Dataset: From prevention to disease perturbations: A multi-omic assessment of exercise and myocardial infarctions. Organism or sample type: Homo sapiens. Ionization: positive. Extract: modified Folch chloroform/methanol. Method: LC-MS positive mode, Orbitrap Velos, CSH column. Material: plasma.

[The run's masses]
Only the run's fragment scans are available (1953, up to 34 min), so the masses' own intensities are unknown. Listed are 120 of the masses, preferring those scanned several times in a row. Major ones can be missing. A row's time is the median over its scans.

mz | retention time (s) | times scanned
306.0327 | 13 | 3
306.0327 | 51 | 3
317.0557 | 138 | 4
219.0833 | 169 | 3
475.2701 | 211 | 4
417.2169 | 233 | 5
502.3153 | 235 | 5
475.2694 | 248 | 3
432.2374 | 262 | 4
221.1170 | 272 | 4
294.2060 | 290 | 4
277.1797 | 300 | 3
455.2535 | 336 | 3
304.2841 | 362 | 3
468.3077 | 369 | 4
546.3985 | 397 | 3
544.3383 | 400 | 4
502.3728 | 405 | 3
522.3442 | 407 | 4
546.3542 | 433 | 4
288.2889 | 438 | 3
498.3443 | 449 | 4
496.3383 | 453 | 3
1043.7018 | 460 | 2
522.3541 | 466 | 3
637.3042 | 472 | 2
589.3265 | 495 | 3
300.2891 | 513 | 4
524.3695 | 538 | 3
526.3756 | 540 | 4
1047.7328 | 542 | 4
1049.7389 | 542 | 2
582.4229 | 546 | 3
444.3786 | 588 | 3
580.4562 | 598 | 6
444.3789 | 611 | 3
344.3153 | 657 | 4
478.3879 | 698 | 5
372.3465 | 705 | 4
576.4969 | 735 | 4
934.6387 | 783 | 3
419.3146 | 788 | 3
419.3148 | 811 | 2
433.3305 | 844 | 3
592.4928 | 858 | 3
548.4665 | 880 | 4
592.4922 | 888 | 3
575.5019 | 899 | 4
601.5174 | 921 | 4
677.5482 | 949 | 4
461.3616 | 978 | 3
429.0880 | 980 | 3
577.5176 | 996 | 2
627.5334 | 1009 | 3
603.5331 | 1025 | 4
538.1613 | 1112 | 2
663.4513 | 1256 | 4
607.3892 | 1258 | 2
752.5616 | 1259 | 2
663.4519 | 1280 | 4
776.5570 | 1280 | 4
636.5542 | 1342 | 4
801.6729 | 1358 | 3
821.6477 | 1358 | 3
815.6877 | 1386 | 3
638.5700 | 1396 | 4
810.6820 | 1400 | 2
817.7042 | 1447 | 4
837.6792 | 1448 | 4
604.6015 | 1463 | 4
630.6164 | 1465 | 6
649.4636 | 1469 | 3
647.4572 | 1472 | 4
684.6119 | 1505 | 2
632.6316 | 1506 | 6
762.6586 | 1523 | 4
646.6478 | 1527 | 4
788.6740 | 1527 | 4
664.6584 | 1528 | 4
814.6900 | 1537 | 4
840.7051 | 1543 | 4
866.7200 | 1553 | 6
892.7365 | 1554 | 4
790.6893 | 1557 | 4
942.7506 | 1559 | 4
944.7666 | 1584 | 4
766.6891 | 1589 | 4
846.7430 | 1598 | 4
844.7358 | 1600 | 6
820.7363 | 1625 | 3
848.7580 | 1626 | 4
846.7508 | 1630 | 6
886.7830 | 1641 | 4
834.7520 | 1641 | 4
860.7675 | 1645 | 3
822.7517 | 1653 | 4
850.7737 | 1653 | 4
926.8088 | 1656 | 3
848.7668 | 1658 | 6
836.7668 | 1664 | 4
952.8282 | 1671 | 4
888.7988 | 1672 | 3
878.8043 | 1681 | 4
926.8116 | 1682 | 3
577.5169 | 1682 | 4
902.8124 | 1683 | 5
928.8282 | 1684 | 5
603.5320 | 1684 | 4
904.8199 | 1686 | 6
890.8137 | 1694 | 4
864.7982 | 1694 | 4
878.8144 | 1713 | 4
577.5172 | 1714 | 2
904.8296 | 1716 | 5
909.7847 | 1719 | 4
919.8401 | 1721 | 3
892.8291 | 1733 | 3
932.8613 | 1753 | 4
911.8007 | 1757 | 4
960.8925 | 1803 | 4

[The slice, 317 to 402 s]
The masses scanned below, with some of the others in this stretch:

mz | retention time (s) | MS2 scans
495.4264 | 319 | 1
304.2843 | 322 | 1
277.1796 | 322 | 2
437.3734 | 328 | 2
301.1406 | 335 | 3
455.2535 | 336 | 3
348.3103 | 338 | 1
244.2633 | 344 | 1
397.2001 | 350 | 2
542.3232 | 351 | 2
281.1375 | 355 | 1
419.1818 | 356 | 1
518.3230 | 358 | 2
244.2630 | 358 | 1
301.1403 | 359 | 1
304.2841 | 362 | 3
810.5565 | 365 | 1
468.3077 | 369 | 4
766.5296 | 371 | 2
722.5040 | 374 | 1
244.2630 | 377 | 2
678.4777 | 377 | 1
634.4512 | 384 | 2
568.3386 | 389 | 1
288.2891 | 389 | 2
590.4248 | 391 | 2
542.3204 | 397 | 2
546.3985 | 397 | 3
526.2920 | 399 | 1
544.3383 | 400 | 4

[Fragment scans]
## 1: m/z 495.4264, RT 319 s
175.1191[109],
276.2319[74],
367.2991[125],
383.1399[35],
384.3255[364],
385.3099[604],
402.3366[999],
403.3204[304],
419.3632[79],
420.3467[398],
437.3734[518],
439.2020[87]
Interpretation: Candidate ion formulas, none certain: C28H55N4O3+ 0.13.

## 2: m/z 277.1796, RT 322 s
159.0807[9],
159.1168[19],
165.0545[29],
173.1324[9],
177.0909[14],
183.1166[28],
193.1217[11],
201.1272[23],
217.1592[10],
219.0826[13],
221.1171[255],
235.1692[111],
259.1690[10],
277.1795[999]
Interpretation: Composition C17H25O3+; not identified further.
Peak formulas, by exact mass:
  m/z 159.1168 C12H15+
  m/z 165.0545 C9H9O3+
  m/z 177.0909 C11H13O2+
  m/z 183.1166 C14H15+
  m/z 193.1217 C12H17O2+ (loss of C5H8O)
  m/z 201.1272 C14H17O+ (loss of C3H8O2)
  m/z 221.1171 C13H17O3+ (loss of C4H8)
  m/z 235.1692 C15H23O2+ (loss of C2H2O)
  m/z 259.1690 C17H23O2+ (loss of H2O)
  m/z 277.1795 precursor

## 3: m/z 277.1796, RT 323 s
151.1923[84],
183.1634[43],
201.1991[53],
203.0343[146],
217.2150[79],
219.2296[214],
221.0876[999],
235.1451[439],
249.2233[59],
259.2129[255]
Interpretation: Composition C17H25O3+; not identified further. A better scan would help confirm this. Much of the strong signal is not assigned to this ion.

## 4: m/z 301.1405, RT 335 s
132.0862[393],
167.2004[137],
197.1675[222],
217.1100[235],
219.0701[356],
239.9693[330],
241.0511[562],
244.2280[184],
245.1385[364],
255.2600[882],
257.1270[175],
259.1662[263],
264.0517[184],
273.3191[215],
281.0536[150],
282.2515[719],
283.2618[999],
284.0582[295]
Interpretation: Best ion formula, uncertain: C16H22NaO4+. A better scan would help confirm this.

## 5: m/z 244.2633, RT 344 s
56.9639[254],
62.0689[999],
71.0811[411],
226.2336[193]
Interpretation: Best ion formula, uncertain: C15H34NO+. A better scan would help confirm this. Much of the strong signal is not assigned to this ion.

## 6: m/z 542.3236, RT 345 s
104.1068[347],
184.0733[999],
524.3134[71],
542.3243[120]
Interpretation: Level 3: LPC 20:5 | C28H48NO7P | [M+H]+. The chain is known only by its carbons and double bonds.
Peak formulas, by exact mass:
  m/z 104.1068 C5H14NO+
  m/z 184.0733 C5H15NO4P+
  m/z 524.3134 C28H47NO6P+ (loss of H2O)
  m/z 542.3243 precursor

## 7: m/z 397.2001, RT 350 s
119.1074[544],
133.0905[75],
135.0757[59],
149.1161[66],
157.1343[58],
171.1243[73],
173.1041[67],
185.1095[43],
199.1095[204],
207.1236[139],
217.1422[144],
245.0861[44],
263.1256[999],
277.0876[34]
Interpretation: Composition C24H29O5+; not identified further. A better scan would help confirm this.

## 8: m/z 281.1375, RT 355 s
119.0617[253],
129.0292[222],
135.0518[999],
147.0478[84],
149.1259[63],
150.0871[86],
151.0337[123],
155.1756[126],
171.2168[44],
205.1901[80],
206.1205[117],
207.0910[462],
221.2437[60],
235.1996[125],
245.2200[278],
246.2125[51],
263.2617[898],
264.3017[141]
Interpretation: Composition C15H21O5+; not identified further. A better scan would help confirm this. Much of the strong signal is not assigned to this ion.

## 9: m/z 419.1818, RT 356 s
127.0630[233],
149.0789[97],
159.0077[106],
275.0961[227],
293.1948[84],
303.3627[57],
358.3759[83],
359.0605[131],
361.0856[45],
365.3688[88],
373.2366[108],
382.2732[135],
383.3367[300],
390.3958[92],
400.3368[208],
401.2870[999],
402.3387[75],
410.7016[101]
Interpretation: Best ion formula, uncertain: C24H28NaO5+. Another ion of the same compound would help confirm this. Much of the strong signal is not assigned to this ion.

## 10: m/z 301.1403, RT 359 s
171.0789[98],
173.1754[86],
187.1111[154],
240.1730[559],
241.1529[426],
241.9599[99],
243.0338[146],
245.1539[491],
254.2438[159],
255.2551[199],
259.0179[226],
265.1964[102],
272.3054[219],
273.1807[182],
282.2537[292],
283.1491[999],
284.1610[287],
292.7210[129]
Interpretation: Best ion formula, uncertain: C16H22NaO4+. A better scan would help confirm this.

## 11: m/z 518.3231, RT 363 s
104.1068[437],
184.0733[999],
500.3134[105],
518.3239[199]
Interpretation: [M+H]+ of LPC 18:3, C26H48NO7P (rule-based lipid annotation).
Peak formulas, by exact mass:
  m/z 104.1068 C5H14NO+
  m/z 184.0733 C5H15NO4P+
  m/z 500.3134 C26H47NO6P+ (loss of H2O)
  m/z 518.3239 precursor

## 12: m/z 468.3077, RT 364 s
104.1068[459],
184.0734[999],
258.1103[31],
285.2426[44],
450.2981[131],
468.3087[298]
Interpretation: Level 3: LPC 14:0 | C22H46NO7P | [M+H]+. The spectrum gives chain length, not branching or attachment site.
Peak formulas, by exact mass:
  m/z 104.1068 C5H14NO+
  m/z 184.0734 C5H15NO4P+
  m/z 285.2426 C17H33O3+
  m/z 450.2981 C22H45NO6P+ (loss of H2O)
  m/z 468.3087 precursor

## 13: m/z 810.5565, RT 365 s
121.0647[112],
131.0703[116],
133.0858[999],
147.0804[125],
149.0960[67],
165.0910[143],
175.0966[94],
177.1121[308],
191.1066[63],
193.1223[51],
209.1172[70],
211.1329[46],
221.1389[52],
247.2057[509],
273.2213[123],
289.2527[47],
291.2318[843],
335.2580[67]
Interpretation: [M+NH4]+ of C41H76O14; a weak lead is CCCCCCCCCc1ccc(OCCOCCOCCOCCOCCOCCOCCOCCOCCOCCOCCOCCOCCO)cc1 or something close to it. Class: Phenol ethers.
Peak formulas, by exact mass:
  m/z 121.0647 C8H9O+
  m/z 131.0703 C6H11O3+
  m/z 133.0858 C6H13O3+
  m/z 147.0804 C10H11O+
  m/z 149.0960 C10H13O+
  m/z 165.0910 C10H13O2+
  m/z 175.0966 C8H15O4+
  m/z 177.1121 C8H17O4+
  m/z 191.1066 C12H15O2+
  m/z 193.1223 C12H17O2+
  m/z 209.1172 C12H17O3+
  m/z 211.1329 C12H19O3+
  m/z 221.1389 C10H21O5+
  m/z 247.2057 C17H27O+
  m/z 273.2213 C19H29O+
  m/z 289.2527 C20H33O+
  m/z 291.2318 C19H31O2+
  m/z 335.2580 C21H35O3+
Ranked candidates for C41H76O14 [M+NH4]+:
  CCCCCCCCCc1ccc(OCCOCCOCCOCCOCCOCCOCCOCCOCCOCCOCCOCCOCCO)cc1: 38%
  CCC(C)CCC(CC)c1ccc(OCCOCCOCCOCCOCCOCCOCCOCCOCCOCCOCCOCCOCCO)cc1: 6%
  CCCCCCC(C)(C)c1ccc(OCCOCCOCCOCCOCCOCCOCCOCCOCCOCCOCCOCCOCCO)cc1: 5%
  CCCCCC(C)(CC)c1ccc(OCCOCCOCCOCCOCCOCCOCCOCCOCCOCCOCCOCCOCCO)cc1: 4%
  not listed: 47%

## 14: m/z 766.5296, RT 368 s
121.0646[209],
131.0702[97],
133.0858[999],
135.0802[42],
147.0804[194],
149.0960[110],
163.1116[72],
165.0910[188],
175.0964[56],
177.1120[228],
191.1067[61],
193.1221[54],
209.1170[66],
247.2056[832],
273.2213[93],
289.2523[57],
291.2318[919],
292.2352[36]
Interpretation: [M+NH4]+ of C39H72O13; a weak lead is CCCCCCCCCc1ccc(OCCOCCOCCOCCOCCOCCOCCOCCOCCOCCOCCOCCO)cc1 or something close to it.
Peak formulas, by exact mass:
  m/z 121.0646 C8H9O+
  m/z 131.0702 C6H11O3+
  m/z 133.0858 C6H13O3+
  m/z 135.0802 C9H11O+
  m/z 147.0804 C10H11O+
  m/z 149.0960 C10H13O+
  m/z 163.1116 C11H15O+
  m/z 165.0910 C10H13O2+
  m/z 175.0964 C8H15O4+
  m/z 177.1120 C8H17O4+
  m/z 191.1067 C12H15O2+
  m/z 193.1221 C12H17O2+
  m/z 209.1170 C12H17O3+
  m/z 247.2056 C17H27O+
  m/z 273.2213 C19H29O+
  m/z 289.2523 C20H33O+
  m/z 291.2318 C19H31O2+
Ranked candidates for C39H72O13 [M+NH4]+:
  CCCCCCCCCc1ccc(OCCOCCOCCOCCOCCOCCOCCOCCOCCOCCOCCOCCO)cc1: 36%
  CCC(C)CCC(CC)c1ccc(OCCOCCOCCOCCOCCOCCOCCOCCOCCOCCOCCOCCO)cc1: 4%
  CCCCCCC(C)(C)c1ccc(OCCOCCOCCOCCOCCOCCOCCOCCOCCOCCOCCOCCO)cc1: 3%
  not listed: 57%

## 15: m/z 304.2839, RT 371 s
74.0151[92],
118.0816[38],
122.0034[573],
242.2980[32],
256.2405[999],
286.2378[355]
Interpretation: Best ion formula, uncertain: C17H38NO3+.

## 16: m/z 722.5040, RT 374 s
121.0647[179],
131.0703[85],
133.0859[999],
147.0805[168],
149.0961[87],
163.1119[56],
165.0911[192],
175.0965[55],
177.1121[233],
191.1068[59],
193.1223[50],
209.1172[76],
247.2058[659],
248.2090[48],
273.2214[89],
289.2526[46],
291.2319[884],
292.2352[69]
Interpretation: [M+NH4]+ of C37H68O12; a weak lead is CCCCCCCCCc1ccc(OCCOCCOCCOCCOCCOCCOCCOCCOCCOCCOCCO)cc1 or something close to it. Class: Phenol ethers.
Peak formulas, by exact mass:
  m/z 121.0647 C8H9O+
  m/z 131.0703 C6H11O3+
  m/z 133.0859 C6H13O3+
  m/z 147.0805 C10H11O+
  m/z 149.0961 C10H13O+
  m/z 163.1119 C11H15O+
  m/z 165.0911 C10H13O2+
  m/z 175.0965 C8H15O4+
  m/z 177.1121 C8H17O4+
  m/z 191.1068 C12H15O2+
  m/z 193.1223 C12H17O2+
  m/z 209.1172 C12H17O3+
  m/z 247.2058 C17H27O+
  m/z 273.2214 C19H29O+
  m/z 289.2526 C20H33O+
  m/z 291.2319 C19H31O2+
Ranked candidates for C37H68O12 [M+NH4]+:
  CCCCCCCCCc1ccc(OCCOCCOCCOCCOCCOCCOCCOCCOCCOCCOCCO)cc1: 39%
  CCCCCCC(C)(C)c1ccc(OCCOCCOCCOCCOCCOCCOCCOCCOCCOCCOCCO)cc1: 5%
  CCC(C)CCC(CC)c1ccc(OCCOCCOCCOCCOCCOCCOCCOCCOCCOCCOCCO)cc1: 5%
  CCCCCC(C)(CC)c1ccc(OCCOCCOCCOCCOCCOCCOCCOCCOCCOCCOCCO)cc1: 4%
  not listed: 47%

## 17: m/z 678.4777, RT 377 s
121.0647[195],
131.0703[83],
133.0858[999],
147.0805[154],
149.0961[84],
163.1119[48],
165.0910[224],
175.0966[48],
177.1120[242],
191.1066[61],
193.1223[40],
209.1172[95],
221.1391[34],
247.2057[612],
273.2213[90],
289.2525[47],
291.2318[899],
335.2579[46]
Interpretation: [M+NH4]+ of C35H64O11; a weak lead is CCCCCCCCCc1ccc(OCCOCCOCCOCCOCCOCCOCCOCCOCCOCCO)cc1 or something close to it.
Peak formulas, by exact mass:
  m/z 121.0647 C8H9O+
  m/z 131.0703 C6H11O3+
  m/z 133.0858 C6H13O3+
  m/z 147.0805 C10H11O+
  m/z 149.0961 C10H13O+
  m/z 163.1119 C11H15O+
  m/z 165.0910 C10H13O2+
  m/z 175.0966 C8H15O4+
  m/z 177.1120 C8H17O4+
  m/z 191.1066 C12H15O2+
  m/z 209.1172 C12H17O3+
  m/z 247.2057 C17H27O+
  m/z 273.2213 C19H29O+
  m/z 289.2525 C20H33O+
  m/z 291.2318 C19H31O2+
  m/z 335.2579 C21H35O3+
Ranked candidates for C35H64O11 [M+NH4]+:
  CCCCCCCCCc1ccc(OCCOCCOCCOCCOCCOCCOCCOCCOCCOCCO)cc1: 34%
  CC(C)CC(C)CC(C)c1ccc(OCCOCCOCCOCCOCCOCCOCCOCCOCCOCCO)cc1: 6%
  CCC(C)CCC(CC)c1ccc(OCCOCCOCCOCCOCCOCCOCCOCCOCCOCCO)cc1: 6%
  CCCCCCC(C)(C)c1ccc(OCCOCCOCCOCCOCCOCCOCCOCCOCCOCCO)cc1: 4%
  CC(C)CCCCCCc1ccc(OCCOCCOCCOCCOCCOCCOCCOCCOCCOCCO)cc1: 3%
  not listed: 47%

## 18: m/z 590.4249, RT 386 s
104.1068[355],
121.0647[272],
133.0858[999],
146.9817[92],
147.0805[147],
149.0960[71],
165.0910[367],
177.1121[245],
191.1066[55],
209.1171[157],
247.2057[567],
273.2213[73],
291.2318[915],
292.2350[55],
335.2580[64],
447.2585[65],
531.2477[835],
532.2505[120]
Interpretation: Composition C31H60NO9+; not identified further. Class: Phenol ethers.
Peak formulas, by exact mass:
  m/z 121.0647 C8H9O+
  m/z 147.0805 C10H11O+
  m/z 149.0960 C10H13O+
  m/z 165.0910 C10H13O2+
  m/z 191.1066 C12H15O2+
  m/z 209.1171 C12H17O3+
  m/z 247.2057 C17H27O+
  m/z 273.2213 C19H29O+
  m/z 291.2318 C19H31O2+
  m/z 447.2585 C22H39O9+

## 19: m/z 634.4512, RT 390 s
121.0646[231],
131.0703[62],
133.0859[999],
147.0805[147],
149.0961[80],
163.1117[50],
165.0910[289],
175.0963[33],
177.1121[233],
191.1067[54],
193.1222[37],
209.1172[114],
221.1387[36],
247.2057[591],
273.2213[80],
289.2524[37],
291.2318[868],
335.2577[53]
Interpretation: [M+NH4]+ of C33H60O10; best candidate, uncertain: Nonoxynol-9, CCCCCCCCCc1ccc(OCCOCCOCCOCCOCCOCCOCCOCCOCCO)cc1. Class: Phenol ethers.
Peak formulas, by exact mass:
  m/z 121.0646 C8H9O+
  m/z 131.0703 C6H11O3+
  m/z 133.0859 C6H13O3+
  m/z 147.0805 C10H11O+
  m/z 149.0961 C10H13O+
  m/z 163.1117 C11H15O+
  m/z 165.0910 C10H13O2+
  m/z 177.1121 C8H17O4+
  m/z 191.1067 C12H15O2+
  m/z 209.1172 C12H17O3+
  m/z 247.2057 C17H27O+
  m/z 273.2213 C19H29O+
  m/z 291.2318 C19H31O2+
  m/z 335.2577 C21H35O3+
Ranked candidates for C33H60O10 [M+NH4]+:
  Nonoxynol-9, CCCCCCCCCc1ccc(OCCOCCOCCOCCOCCOCCOCCOCCOCCO)cc1: 52%
  CCC(C)CCC(CC)c1ccc(OCCOCCOCCOCCOCCOCCOCCOCCOCCO)cc1: 7%
  CCC(C)CC(C)(CC)c1ccc(OCCOCCOCCOCCOCCOCCOCCOCCOCCO)cc1: 6%
  CCCCCCC(C)(C)c1ccc(OCCOCCOCCOCCOCCOCCOCCOCCOCCO)cc1: 5%
  not listed: 30%

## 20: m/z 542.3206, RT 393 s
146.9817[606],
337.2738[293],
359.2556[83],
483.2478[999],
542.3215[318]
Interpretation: Likely formula C26H50NO7P ([M+Na]+, ion C26H50NNaO7P+).
Peak formulas, by exact mass:
  m/z 146.9817 C2H5NaO4P+
  m/z 337.2738 C21H37O3+
  m/z 359.2556 C21H36NaO3+
  m/z 483.2478 C23H41NaO7P+ (loss of C3H9N)
  m/z 542.3215 precursor

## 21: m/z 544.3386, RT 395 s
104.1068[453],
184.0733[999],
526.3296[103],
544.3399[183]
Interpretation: lysophosphatidylcholine; LPC 20:4; C28H50NO7P; [M+H]+.
Peak formulas, by exact mass:
  m/z 104.1068 C5H14NO+
  m/z 184.0733 C5H15NO4P+
  m/z 526.3296 C28H49NO6P+ (loss of H2O)
  m/z 544.3399 precursor

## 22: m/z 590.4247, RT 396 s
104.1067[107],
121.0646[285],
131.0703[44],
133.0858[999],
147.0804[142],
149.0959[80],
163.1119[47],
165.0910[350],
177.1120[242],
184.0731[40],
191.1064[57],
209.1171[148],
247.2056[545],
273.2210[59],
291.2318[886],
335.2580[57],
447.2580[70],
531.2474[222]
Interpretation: [M+NH4]+ of C31H56O9; a weak lead is CCCCCCCCCc1ccc(OCCOCCOCCOCCOCCOCCOCCOCCO)cc1 or something close to it. Class: Phenol ethers.
Peak formulas, by exact mass:
  m/z 121.0646 C8H9O+
  m/z 131.0703 C6H11O3+
  m/z 147.0804 C10H11O+
  m/z 149.0959 C10H13O+
  m/z 163.1119 C11H15O+
  m/z 165.0910 C10H13O2+
  m/z 191.1064 C12H15O2+
  m/z 209.1171 C12H17O3+
  m/z 247.2056 C17H27O+
  m/z 273.2210 C19H29O+
  m/z 291.2318 C19H31O2+
  m/z 447.2580 C22H39O9+
Ranked candidates for C31H56O9 [M+NH4]+:
  CCCCCCCCCc1ccc(OCCOCCOCCOCCOCCOCCOCCOCCO)cc1: 40%
  CCCCCCC(C)(C)c1ccc(OCCOCCOCCOCCOCCOCCOCCOCCO)cc1: 8%
  CCCCC(CCCC)c1ccc(OCCOCCOCCOCCOCCOCCOCCOCCO)cc1: 4%
  CCC(C)CCC(CC)c1ccc(OCCOCCOCCOCCOCCOCCOCCOCCO)cc1: 4%
  not listed: 44%

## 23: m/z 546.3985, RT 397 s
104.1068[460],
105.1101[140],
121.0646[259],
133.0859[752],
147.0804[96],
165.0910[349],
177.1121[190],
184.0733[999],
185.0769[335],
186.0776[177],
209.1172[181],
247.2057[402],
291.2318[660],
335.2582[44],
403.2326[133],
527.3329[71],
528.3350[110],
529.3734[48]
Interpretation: Small ions: 133.0859 C6H13O3+, 121.0646 C8H9O+, 104.1068 C5H14NO+.

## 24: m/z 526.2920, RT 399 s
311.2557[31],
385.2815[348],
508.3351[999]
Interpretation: Composition C27H45NO7P+; not identified further. A better scan would help confirm this. Much of the strong signal is not assigned to this ion.

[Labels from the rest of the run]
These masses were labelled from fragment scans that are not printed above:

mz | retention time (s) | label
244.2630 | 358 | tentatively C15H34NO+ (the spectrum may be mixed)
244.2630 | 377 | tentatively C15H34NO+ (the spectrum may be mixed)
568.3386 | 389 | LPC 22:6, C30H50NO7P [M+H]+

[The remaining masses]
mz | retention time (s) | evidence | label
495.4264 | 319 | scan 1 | no label
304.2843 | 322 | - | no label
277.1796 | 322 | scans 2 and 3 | C17H25O3+
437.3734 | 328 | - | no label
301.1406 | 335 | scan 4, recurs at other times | tentatively C16H22NaO4+ (perhaps background, or a peak's tail)
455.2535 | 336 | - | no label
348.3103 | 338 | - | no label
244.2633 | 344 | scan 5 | tentatively C15H34NO+ (the spectrum may be mixed)
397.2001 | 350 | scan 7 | probably C24H29O5+
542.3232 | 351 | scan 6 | LPC 20:5, C28H48NO7P [M+H]+
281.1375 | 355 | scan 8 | probably C15H21O5+ (the spectrum may be mixed)
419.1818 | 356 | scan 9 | tentatively C24H28NaO5+ (the spectrum may be mixed)
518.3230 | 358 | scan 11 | LPC 18:3, C26H48NO7P [M+H]+
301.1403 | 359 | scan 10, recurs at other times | tentatively C16H22NaO4+ (perhaps background, or a peak's tail)
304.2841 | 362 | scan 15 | tentatively C17H38NO3+
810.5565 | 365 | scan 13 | tentatively CCCCCCCCCc1ccc(OCCOCCOCCOCCOCCOCCOCCOCCOCCOCCOCCOCCOCCO)cc1 or an isomer, C41H76O14 [M+NH4]+, usually a lab contaminant
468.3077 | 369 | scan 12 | LPC 14:0, C22H46NO7P [M+H]+
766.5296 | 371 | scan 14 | tentatively CCCCCCCCCc1ccc(OCCOCCOCCOCCOCCOCCOCCOCCOCCOCCOCCOCCO)cc1 or an isomer, C39H72O13 [M+NH4]+, usually a lab contaminant
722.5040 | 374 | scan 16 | tentatively CCCCCCCCCc1ccc(OCCOCCOCCOCCOCCOCCOCCOCCOCCOCCOCCO)cc1 or an isomer, C37H68O12 [M+NH4]+, usually a lab contaminant
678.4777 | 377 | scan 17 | tentatively CCCCCCCCCc1ccc(OCCOCCOCCOCCOCCOCCOCCOCCOCCOCCO)cc1 or an isomer, C35H64O11 [M+NH4]+, usually a lab contaminant
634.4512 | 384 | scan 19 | tentatively Nonoxynol-9, C33H60O10 [M+NH4]+, usually a lab contaminant
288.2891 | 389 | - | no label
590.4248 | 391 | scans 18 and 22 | tentatively CCCCCCCCCc1ccc(OCCOCCOCCOCCOCCOCCOCCOCCO)cc1 or an isomer, C31H56O9 [M+NH4]+, usually a lab contaminant
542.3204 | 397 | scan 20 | probably C26H50NO7P [M+Na]+
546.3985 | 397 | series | likely a PEG-type polymer or detergent, in a series with steps of C2H4O
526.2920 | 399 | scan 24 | probably C27H45NO7P+ (the spectrum may be mixed)
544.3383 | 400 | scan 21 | LPC 20:4, C28H50NO7P [M+H]+